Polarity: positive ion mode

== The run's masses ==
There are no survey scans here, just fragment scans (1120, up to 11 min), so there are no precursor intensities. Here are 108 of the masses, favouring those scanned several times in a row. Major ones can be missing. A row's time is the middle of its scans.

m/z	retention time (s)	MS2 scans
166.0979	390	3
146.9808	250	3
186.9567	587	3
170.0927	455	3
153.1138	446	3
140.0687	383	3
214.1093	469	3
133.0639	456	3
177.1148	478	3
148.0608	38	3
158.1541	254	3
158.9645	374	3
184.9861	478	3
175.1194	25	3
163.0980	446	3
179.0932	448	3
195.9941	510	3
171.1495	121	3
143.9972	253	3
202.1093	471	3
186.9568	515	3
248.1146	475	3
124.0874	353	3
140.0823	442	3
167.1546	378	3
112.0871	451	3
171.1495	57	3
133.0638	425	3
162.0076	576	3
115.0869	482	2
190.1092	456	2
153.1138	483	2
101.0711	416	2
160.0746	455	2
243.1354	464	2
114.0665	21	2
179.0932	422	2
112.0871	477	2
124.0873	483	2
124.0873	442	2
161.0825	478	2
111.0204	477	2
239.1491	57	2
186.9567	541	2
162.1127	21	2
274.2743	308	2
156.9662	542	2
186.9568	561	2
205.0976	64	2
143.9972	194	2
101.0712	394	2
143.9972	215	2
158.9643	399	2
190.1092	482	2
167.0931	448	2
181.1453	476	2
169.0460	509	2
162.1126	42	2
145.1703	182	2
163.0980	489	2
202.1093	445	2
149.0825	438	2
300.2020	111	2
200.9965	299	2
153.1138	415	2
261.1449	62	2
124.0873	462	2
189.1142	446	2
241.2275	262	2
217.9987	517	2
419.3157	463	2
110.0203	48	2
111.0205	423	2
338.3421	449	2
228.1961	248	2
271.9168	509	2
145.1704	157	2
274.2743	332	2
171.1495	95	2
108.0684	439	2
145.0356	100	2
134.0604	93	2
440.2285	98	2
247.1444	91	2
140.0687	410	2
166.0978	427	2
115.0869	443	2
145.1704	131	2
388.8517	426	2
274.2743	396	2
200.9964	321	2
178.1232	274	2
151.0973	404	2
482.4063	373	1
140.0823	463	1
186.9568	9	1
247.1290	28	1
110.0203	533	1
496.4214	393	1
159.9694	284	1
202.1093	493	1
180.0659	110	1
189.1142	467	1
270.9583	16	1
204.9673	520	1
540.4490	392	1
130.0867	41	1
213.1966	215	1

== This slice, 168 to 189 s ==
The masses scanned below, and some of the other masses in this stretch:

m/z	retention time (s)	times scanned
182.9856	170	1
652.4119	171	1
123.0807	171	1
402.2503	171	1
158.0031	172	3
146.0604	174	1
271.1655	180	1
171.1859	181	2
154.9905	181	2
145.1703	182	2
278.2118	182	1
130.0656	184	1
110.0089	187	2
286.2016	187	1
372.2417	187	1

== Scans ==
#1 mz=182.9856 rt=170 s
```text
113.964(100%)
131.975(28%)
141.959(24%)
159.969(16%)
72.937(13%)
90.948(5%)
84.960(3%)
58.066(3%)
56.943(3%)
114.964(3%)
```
Reads as inorganic or metal-containing ion. Estimated probability 0.80.

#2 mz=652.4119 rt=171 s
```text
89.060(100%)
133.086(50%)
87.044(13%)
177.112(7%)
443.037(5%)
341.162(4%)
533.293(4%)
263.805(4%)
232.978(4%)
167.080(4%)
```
Likely HO-PEG14-OH, OCCOCCOCCOCCOCCOCCOCCOCCOCCOCCOCCOCCOCCOCCO (C28H58O15, [M+NH4]+). Estimated probability 0.85. Likely class: Organooxygen compounds.
Peaks: m/z 87.044 C4H7O2+; m/z 89.060 C4H9O2+ (piece *CCOCCO); m/z 133.086 C6H13O3+ (piece *CCOCCOCCO); m/z 177.112 C8H17O4+ (piece *CCOCCOCCOCCO)
Structure candidates for C28H58O15 [M+NH4]+, most likely first: HO-PEG14-OH, OCCOCCOCCOCCOCCOCCOCCOCCOCCOCCOCCOCCOCCOCCO, p=0.85; not listed, p=0.15

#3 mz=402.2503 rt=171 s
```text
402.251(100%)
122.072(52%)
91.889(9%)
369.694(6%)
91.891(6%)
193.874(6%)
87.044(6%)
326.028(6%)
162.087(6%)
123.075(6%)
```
Tentatively 6-hydroxy buspirone, O=C1CC2(CCCC2)C(O)C(=O)N1CCCCN1CCN(c2ncccn2)CC1 (C21H31N5O3, [M+H]+). Estimated probability 0.53.
Peaks: m/z 87.044 C4H7O2+; m/z 122.072 C6H8N3+; m/z 162.087 C5H12N3O3+; m/z 402.251 C21H32N5O3+ (precursor)
Structure candidates for C21H31N5O3 [M+H]+, most likely first: 6-hydroxy buspirone, O=C1CC2(CCCC2)C(O)C(=O)N1CCCCN1CCN(c2ncccn2)CC1, p=0.53; not listed, p=0.47

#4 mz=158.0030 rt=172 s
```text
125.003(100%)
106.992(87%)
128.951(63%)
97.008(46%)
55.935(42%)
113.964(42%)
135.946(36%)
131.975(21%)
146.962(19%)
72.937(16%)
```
Formula: undetermined. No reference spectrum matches.

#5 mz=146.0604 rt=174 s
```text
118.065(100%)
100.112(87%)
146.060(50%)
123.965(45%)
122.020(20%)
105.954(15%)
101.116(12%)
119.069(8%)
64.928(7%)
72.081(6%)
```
The ion is C9H8NO+. Some main peaks are unassigned, so the spectrum may be mixed.

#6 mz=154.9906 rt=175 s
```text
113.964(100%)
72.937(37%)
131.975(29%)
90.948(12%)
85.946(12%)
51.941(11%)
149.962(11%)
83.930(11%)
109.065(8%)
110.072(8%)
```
Reads as inorganic or metal-containing ion. Estimated probability 0.80.

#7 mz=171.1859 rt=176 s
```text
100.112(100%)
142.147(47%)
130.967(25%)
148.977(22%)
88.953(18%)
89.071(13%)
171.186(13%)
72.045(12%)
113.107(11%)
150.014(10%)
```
C10H23N2+; most likely C10H22N2 as [M+H]+. No structure assigned. Estimated probability 0.87.
Peaks: m/z 100.112 C6H14N+ loss of C4H9N; m/z 113.107 C6H13N2+ loss of C4H10; m/z 171.186 C10H23N2+ (precursor)
Structure candidates for C10H22N2 [M+H]+, most likely first: N,N,N',N'-tetraethylethene-1,2-diamine, CCN(C=CN(CC)CC)CC, p=0.17; not listed, p=0.83

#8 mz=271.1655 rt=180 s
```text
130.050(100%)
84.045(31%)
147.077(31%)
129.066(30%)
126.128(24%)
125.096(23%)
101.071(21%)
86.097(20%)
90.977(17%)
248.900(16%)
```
Probably FA 8:1 amide of glutamine, C13H22N2O4, as [M+H]+. Estimated probability 0.73.
Peaks: m/z 84.045 C4H6NO+ loss of C9H17NO3; m/z 86.097 C5H12N+ loss of C8H11NO4; m/z 101.071 C4H9N2O+ loss of C9H14O3; m/z 125.096 C8H13O+ loss of C5H10N2O3; m/z 126.128 C8H16N+ loss of C5H7NO4; m/z 129.066 C5H9N2O2+ loss of C8H14O2; m/z 130.050 C5H8NO3+ loss of C8H15NO; m/z 147.077 C5H11N2O3+ loss of C8H12O

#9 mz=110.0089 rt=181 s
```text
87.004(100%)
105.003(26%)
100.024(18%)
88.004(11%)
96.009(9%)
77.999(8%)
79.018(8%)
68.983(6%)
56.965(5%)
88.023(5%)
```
Likely magnesium adduct ion: MgC3H4NO2+. Estimated probability 0.94.

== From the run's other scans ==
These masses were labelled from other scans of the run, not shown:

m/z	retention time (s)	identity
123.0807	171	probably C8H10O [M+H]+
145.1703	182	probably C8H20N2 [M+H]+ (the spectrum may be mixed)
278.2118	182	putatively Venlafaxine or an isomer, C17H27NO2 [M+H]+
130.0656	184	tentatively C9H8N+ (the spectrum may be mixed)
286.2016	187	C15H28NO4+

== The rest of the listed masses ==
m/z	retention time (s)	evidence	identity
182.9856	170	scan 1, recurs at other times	probably an inorganic or metal-containing ion (perhaps background, or a peak's tail)
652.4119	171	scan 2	likely HO-PEG14-OH, C28H58O15 [M+NH4]+, usually a lab contaminant
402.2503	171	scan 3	tentatively 6-hydroxy buspirone, C21H31N5O3 [M+H]+
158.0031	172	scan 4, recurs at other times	unknown (perhaps background, or a peak's tail)
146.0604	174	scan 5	probably C9H8NO+ (the spectrum may be mixed)
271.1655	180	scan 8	likely FA 8:1 amide of glutamine, C13H22N2O4 [M+H]+
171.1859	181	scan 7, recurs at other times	probably C10H22N2 [M+H]+ (perhaps background, or a peak's tail)
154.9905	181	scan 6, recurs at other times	probably an inorganic or metal-containing ion (perhaps background, or a peak's tail)
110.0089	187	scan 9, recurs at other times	probably a magnesium adduct ion (perhaps background, or a peak's tail)
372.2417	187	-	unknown